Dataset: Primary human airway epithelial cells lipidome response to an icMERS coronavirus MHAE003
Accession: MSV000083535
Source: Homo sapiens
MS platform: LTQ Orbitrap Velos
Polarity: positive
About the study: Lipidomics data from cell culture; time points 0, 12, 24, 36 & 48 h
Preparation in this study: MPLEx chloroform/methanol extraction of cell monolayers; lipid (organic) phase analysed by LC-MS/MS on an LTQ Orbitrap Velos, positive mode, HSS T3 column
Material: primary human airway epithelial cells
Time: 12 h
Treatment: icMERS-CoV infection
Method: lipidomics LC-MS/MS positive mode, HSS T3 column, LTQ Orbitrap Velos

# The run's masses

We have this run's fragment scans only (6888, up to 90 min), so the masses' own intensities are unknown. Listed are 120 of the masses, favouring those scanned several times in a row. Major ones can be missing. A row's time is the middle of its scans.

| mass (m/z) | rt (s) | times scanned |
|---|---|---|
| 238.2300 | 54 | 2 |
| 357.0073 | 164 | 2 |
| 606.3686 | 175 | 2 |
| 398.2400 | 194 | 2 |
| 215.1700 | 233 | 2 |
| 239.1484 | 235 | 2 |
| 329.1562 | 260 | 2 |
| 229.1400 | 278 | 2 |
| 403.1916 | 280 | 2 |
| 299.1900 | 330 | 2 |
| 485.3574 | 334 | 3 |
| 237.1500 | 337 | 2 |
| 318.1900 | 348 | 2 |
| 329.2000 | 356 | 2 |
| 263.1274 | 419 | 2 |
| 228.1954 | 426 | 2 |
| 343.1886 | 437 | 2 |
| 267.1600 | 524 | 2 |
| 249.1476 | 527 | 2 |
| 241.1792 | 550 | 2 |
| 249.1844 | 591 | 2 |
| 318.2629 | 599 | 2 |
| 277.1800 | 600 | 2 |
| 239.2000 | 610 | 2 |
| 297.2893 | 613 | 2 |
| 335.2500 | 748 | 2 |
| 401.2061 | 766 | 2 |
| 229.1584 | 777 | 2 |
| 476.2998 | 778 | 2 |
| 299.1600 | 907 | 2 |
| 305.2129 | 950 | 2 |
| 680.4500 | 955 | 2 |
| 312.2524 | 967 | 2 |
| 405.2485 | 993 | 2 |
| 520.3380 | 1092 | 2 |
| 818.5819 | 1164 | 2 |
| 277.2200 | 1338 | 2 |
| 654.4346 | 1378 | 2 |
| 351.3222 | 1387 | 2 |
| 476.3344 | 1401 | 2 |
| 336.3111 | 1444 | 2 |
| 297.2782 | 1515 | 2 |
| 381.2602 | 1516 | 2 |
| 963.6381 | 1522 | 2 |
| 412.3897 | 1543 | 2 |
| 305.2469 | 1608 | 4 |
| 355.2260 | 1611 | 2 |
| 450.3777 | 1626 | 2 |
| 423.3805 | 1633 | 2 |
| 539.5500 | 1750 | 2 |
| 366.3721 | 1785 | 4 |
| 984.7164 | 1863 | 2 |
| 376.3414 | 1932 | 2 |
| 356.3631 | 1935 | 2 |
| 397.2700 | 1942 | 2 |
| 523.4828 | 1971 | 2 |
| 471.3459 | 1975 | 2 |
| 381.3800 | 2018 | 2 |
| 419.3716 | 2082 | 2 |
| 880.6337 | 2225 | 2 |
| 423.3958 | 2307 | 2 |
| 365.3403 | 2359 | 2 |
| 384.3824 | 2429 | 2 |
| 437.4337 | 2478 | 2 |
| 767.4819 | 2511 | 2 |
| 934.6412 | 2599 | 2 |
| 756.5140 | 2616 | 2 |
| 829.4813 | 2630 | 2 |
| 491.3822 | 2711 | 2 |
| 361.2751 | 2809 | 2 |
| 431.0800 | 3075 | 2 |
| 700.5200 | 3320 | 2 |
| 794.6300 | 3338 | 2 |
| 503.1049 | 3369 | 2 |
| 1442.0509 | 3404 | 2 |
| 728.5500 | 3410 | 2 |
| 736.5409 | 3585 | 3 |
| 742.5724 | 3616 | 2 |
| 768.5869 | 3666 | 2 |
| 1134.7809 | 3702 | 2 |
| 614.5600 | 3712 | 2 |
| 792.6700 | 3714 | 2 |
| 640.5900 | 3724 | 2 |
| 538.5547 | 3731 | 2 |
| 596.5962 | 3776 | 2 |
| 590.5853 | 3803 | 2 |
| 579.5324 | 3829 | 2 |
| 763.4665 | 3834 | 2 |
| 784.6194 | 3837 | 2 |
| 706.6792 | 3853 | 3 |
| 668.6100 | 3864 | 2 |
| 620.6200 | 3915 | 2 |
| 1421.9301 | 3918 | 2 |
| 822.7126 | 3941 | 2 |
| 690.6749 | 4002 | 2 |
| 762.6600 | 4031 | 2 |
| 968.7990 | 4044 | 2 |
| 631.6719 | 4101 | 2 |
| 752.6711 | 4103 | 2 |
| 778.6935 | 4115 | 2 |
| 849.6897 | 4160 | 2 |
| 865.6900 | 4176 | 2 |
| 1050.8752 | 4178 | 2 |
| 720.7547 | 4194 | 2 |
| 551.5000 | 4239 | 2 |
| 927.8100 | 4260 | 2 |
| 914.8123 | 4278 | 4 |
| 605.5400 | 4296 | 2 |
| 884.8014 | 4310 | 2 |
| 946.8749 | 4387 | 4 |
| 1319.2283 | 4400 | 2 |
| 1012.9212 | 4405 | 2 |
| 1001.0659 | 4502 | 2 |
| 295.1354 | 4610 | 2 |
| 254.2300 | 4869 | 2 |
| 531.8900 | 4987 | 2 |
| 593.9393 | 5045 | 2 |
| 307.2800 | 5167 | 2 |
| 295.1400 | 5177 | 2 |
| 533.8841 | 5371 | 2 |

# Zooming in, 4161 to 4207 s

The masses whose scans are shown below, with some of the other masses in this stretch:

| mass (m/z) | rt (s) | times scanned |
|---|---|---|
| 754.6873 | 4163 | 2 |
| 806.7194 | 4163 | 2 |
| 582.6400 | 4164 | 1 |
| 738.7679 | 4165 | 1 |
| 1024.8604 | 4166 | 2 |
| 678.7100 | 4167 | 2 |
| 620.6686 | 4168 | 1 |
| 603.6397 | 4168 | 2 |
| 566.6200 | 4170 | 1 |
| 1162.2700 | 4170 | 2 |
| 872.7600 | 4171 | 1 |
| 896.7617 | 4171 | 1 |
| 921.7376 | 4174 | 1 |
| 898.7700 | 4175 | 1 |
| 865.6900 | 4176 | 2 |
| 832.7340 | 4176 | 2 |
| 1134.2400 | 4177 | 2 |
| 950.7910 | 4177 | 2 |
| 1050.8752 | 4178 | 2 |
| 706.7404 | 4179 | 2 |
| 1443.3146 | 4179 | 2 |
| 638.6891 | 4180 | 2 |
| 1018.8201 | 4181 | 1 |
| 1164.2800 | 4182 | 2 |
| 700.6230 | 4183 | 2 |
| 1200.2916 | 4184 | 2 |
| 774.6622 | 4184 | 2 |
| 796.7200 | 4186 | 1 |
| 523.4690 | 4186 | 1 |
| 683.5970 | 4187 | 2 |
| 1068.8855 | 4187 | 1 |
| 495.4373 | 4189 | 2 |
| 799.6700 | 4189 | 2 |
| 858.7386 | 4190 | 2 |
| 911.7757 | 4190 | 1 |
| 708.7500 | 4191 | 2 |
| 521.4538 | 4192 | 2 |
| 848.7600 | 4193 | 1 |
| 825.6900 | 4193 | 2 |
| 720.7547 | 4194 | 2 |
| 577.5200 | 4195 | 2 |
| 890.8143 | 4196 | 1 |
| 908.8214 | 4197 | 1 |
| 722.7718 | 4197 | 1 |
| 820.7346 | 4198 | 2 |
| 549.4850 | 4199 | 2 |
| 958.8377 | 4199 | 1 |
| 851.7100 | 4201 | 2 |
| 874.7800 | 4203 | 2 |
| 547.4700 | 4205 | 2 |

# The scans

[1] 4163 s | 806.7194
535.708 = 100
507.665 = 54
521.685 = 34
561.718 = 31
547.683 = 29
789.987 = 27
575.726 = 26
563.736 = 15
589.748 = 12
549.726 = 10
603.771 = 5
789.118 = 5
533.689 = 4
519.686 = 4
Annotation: Composition C50H96NO6+; not identified further. This scan alone may not settle the call.

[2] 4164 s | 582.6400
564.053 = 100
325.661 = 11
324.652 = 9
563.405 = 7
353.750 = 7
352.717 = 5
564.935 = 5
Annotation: Reads as inorganic or metal-containing ion. This scan alone may not settle the call.

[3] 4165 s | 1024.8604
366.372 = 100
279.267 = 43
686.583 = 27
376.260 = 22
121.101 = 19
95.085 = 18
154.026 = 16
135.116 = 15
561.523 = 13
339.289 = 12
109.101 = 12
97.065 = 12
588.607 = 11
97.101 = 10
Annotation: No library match. No confident formula. By mass alone: 135.116 C10H15+, 121.101 C9H13+, 109.101 C8H13+, 97.101 C7H13+, 95.085 C7H11+.

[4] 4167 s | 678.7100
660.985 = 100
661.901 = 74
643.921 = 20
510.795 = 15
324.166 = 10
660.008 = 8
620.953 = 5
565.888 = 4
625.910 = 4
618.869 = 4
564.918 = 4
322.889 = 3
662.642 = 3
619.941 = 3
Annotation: Tentative composition C45H92NO2+. This scan alone may not settle the call.

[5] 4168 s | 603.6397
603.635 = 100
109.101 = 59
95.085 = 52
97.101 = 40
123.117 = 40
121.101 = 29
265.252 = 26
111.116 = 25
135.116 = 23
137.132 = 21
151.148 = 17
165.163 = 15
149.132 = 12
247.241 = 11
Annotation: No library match. Candidate ion formulas, none certain: C42H83O+, score 0.62. If right, neutral C42H82O, [M+H]+. Under C42H83O+: fragments: 265.252 C18H33O+, 247.241 C18H31+, 165.163 C12H21+, 151.148 C11H19+, 149.132 C11H17+, 137.132 C10H17+, 135.116 C10H15+, 123.117 C9H15+, 121.101 C9H13+, 111.116 C8H15+, 109.101 C8H13+, 97.101 C7H13+, 95.085 C7H11+.

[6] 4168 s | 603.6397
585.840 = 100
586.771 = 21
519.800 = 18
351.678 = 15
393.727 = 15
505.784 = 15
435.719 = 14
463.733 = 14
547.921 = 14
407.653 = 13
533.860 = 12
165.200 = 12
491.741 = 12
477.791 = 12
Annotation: Tentative composition C42H83O+. This scan alone may not settle the call.

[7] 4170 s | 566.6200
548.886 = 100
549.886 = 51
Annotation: Reads as inorganic or metal-containing ion. This scan alone may not settle the call.

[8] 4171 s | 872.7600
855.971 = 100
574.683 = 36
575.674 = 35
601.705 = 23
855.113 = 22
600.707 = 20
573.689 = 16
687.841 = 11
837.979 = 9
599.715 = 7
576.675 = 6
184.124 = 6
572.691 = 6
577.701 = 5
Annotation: Tentative composition C51H104N2O6P+. The selected precursor is its M+1 isotope peak.

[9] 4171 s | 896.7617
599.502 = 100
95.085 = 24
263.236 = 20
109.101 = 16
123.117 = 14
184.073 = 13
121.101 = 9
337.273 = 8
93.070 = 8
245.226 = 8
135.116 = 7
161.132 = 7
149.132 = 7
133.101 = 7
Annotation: Lipid TG 54:6 (C57H98O6, [M+NH4]+), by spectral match. Only the total of carbons and double bonds is known. Compound class: triacylglycerol.
Peaks:
599.502 C39H67O4+
337.273 C21H37O3+
263.236 C18H31O+
245.226 C18H29+
161.132 C12H17+
149.132 C11H17+
135.116 C10H15+
133.101 C10H13+
123.117 C9H15+
121.101 C9H13+
109.101 C8H13+
95.085 C7H11+
93.070 C7H9+

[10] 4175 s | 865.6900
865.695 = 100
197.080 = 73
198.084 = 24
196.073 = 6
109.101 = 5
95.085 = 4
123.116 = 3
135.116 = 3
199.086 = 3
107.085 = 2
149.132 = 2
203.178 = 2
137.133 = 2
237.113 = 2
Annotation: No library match. No confident formula. By mass alone: 109.101 C8H13+, 95.085 C7H11+.

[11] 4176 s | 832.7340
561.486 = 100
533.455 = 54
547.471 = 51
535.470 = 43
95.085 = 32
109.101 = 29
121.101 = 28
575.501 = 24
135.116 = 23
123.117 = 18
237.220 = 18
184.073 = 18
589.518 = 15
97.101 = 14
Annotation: Lipid: TG 49:3 (C52H94O6, [M+NH4]+).
Peaks:
589.518 C38H69O4+
575.501 C37H67O4+
561.486 C36H65O4+
547.471 C35H63O4+
535.470 C34H63O4+
533.455 C34H61O4+
237.220 C16H29O+
135.116 C10H15+
123.117 C9H15+
121.101 C9H13+
109.101 C8H13+
97.101 C7H13+
95.085 C7H11+

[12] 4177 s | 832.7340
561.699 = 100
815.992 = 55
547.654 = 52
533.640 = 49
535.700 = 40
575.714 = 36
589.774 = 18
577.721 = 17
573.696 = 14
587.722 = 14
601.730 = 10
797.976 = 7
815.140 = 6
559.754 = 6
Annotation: Composition C52H98NO6+; not identified further. This scan alone may not settle the call.

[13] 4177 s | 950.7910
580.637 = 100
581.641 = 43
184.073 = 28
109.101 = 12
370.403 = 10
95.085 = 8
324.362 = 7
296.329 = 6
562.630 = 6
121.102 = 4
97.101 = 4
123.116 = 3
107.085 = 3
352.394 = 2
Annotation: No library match. No confident formula. By mass alone: 109.101 C8H13+, 95.085 C7H11+.

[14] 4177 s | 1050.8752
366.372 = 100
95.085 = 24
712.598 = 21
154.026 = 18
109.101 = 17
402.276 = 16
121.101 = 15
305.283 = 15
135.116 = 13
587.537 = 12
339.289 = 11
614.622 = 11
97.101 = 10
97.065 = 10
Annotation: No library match. No confident formula. By mass alone: 135.116 C10H15+, 121.101 C9H13+, 109.101 C8H13+, 97.101 C7H13+, 95.085 C7H11+.

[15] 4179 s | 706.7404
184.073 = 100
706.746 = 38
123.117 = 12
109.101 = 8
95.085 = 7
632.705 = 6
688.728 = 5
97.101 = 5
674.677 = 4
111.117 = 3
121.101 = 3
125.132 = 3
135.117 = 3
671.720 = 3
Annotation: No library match. No confident formula. By mass alone: 123.117 C9H15+, 109.101 C8H13+, 95.085 C7H11+.

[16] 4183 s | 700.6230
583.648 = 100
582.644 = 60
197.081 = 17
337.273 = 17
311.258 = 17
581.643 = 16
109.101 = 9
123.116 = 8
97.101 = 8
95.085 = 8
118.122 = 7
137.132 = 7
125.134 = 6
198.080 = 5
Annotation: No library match. No confident formula. By mass alone: 137.132 C10H17+, 123.116 C9H15+, 118.122 C6H16NO+, 109.101 C8H13+, 97.101 C7H13+, 95.085 C7H11+.

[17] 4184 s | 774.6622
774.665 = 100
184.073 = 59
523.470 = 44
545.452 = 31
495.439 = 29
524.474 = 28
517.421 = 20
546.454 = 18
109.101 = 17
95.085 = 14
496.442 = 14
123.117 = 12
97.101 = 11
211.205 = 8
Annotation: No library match. No confident formula. By mass alone: 123.117 C9H15+, 109.101 C8H13+, 97.101 C7H13+, 95.085 C7H11+.

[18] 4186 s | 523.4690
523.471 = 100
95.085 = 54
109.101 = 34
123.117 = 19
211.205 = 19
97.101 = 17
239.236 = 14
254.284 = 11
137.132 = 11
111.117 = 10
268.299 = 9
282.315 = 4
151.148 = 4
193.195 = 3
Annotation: Tentative composition C33H63O4+.
Peaks:
523.471 C33H63O4+ precursor
239.236 C16H31O+
211.205 C14H27O+
193.195 C14H25+
151.148 C11H19+
137.132 C10H17+
123.117 C9H15+
111.117 C8H15+
109.101 C8H13+
97.101 C7H13+
95.085 C7H11+

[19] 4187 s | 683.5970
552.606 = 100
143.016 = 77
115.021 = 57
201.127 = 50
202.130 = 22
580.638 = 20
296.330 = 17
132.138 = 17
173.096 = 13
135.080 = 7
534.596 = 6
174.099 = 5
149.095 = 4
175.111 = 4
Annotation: Tentative composition C42H83O4S+. This scan alone may not settle the call.
Peaks:
201.127 C14H17O+
173.096 C12H13O+
143.016 C6H7O2S+
135.080 C9H11O+
115.021 C5H7OS+

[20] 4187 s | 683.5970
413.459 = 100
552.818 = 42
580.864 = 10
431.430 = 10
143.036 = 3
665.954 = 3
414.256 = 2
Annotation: Tentative composition C42H83O4S+. This scan alone may not settle the call.

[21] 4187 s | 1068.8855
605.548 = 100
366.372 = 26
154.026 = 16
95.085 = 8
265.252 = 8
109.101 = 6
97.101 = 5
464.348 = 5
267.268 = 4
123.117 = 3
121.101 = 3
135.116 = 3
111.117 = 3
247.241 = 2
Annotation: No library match. No confident formula. By mass alone: 109.101 C8H13+, 97.101 C7H13+, 95.085 C7H11+.

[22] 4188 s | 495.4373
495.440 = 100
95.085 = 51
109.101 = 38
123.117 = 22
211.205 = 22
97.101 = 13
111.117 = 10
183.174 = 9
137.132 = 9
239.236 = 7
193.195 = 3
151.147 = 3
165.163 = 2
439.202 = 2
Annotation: Tentative composition C31H59O4+.
Peaks:
495.440 C31H59O4+ precursor
239.236 C16H31O+
211.205 C14H27O+
193.195 C14H25+
183.174 C12H23O+
165.163 C12H21+
151.147 C11H19+
137.132 C10H17+
123.117 C9H15+
111.117 C8H15+
109.101 C8H13+
97.101 C7H13+
95.085 C7H11+

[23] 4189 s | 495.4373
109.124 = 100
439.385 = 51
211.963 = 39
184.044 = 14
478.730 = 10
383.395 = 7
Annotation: Composition C31H59O4+; not identified further. This scan alone may not settle the call.

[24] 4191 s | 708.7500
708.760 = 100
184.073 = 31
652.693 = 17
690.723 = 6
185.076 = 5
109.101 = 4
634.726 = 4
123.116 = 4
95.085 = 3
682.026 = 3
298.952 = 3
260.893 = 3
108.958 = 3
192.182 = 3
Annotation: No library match. No confident formula. By mass alone: 123.116 C9H15+, 109.101 C8H13+, 95.085 C7H11+.

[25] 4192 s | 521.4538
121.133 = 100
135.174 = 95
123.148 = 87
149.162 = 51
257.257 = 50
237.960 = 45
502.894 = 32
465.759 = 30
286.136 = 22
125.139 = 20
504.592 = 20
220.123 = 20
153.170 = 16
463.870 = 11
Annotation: Composition C33H61O4+; not identified further. This scan alone may not settle the call.

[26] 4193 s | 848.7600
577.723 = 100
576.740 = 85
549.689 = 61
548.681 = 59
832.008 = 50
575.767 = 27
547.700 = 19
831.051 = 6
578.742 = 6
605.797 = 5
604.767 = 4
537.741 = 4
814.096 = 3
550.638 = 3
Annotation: Tentative composition C53H100NO6+. The selected precursor is its M+2 isotope peak.

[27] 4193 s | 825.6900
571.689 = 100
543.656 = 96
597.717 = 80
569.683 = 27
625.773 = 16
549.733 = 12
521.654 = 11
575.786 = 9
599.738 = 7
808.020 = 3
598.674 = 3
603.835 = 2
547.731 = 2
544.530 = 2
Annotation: Composition C51H94NaO6+; not identified further. This scan alone may not settle the call.

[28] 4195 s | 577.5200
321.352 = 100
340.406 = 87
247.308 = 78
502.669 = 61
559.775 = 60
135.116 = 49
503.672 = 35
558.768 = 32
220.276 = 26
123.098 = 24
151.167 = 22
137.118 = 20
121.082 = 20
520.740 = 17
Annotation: Composition C37H69O4+; not identified further. This scan alone may not settle the call.

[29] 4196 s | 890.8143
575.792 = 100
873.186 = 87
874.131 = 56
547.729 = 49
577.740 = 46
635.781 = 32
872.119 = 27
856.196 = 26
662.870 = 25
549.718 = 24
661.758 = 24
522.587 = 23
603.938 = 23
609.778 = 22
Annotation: Tentative composition C56H108NO6+.

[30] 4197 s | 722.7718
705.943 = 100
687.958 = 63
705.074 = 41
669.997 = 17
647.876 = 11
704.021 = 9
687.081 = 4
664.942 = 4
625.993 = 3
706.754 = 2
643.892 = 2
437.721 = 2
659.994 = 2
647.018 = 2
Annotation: Tentative composition C48H100NO2+. This scan alone may not settle the call. Much of the strong signal is not assigned to this ion.

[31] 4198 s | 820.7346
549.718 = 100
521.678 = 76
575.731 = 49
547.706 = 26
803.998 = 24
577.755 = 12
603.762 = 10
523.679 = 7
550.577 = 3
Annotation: Composition C51H98NO6+; not identified further. This scan alone may not settle the call.

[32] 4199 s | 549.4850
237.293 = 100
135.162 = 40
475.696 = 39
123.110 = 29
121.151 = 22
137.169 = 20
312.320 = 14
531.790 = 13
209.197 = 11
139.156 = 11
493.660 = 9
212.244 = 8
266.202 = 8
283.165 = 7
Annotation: Composition C35H65O4+; not identified further. This scan alone may not settle the call.

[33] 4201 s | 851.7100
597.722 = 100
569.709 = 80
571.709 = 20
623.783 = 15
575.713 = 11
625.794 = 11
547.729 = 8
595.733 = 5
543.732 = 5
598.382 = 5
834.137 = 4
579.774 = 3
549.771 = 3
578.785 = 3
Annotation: Composition C53H96NaO6+; not identified further. This scan alone may not settle the call.

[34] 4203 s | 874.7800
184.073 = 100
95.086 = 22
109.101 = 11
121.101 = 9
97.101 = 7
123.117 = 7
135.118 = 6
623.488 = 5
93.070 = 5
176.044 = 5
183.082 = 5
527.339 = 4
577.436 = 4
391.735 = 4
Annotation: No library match. No confident formula. By mass alone: 123.117 C9H15+, 121.101 C9H13+, 109.101 C8H13+, 97.101 C7H13+, 95.086 C7H11+.

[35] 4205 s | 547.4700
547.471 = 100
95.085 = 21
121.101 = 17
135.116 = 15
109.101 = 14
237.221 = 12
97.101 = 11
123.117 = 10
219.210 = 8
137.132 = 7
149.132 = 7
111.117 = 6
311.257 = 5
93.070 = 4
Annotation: Composition C35H63O4+; not identified further. Class: Glycerolipids.
Peaks:
547.471 C35H63O4+ precursor
311.257 C19H35O3+
237.221 C16H29O+
219.210 C16H27+
149.132 C11H17+
137.132 C10H17+
135.116 C10H15+
123.117 C9H15+
121.101 C9H13+
111.117 C8H15+
109.101 C8H13+
97.101 C7H13+
95.085 C7H11+
93.070 C7H9+

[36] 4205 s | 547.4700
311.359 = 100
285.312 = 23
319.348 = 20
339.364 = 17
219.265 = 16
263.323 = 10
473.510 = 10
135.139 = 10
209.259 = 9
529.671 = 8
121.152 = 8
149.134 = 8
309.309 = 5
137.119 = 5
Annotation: Composition C35H63O4+; not identified further. This scan alone may not settle the call. Much of the strong signal is not assigned to this ion.

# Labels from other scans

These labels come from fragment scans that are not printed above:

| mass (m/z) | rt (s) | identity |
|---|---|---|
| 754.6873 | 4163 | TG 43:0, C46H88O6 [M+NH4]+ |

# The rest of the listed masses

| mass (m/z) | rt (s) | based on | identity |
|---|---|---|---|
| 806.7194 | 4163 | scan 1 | probably C50H96NO6+ |
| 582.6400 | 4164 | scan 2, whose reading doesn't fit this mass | no label |
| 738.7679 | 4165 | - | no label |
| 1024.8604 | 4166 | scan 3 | no label |
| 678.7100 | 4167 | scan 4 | tentatively C45H92NO2+ |
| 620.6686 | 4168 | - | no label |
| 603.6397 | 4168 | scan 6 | tentatively C42H83O+ |
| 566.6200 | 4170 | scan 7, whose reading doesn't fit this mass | no label |
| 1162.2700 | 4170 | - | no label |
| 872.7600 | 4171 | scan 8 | perhaps an isotope peak of C51H104N2O6P+ |
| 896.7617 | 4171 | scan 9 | putatively TG 54:6, C57H98O6 [M+NH4]+ |
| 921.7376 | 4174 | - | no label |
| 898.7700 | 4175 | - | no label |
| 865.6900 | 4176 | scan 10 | no label |
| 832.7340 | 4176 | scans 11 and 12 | TG 49:3, C52H94O6 [M+NH4]+ |
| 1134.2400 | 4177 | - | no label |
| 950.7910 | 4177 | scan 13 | no label |
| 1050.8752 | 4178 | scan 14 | no label |
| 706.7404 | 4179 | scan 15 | no label |
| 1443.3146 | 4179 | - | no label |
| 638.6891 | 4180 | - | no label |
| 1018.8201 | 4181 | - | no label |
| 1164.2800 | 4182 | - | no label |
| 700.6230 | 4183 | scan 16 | no label |
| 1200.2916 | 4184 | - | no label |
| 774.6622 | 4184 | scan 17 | no label |
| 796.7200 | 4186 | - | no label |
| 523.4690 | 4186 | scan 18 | tentatively C33H63O4+ |
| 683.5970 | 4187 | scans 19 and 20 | tentatively C42H83O4S+ |
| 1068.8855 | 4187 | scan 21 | no label |
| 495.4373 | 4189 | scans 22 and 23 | tentatively C31H59O4+ |
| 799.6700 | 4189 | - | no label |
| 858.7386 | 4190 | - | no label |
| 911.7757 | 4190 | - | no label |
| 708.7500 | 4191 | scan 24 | no label |
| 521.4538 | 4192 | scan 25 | probably C33H61O4+ |
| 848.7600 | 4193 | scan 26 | perhaps an isotope peak of C53H100NO6+ |
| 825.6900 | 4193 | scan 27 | probably C51H94NaO6+ |
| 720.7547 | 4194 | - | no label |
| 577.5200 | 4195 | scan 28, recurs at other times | probably C37H69O4+ (perhaps background, or a peak's tail) |
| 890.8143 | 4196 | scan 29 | tentatively C56H108NO6+ |
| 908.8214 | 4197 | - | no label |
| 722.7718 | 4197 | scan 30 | tentatively C48H100NO2+ (the spectrum may be mixed) |
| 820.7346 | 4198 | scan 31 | probably C51H98NO6+ |
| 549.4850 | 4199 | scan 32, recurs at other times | probably C35H65O4+ (perhaps background, or a peak's tail) |
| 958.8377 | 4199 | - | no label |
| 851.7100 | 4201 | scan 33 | probably C53H96NaO6+ |
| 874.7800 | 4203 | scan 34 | no label |
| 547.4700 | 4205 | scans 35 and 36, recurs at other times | C35H63O4+ (perhaps background, or a peak's tail) |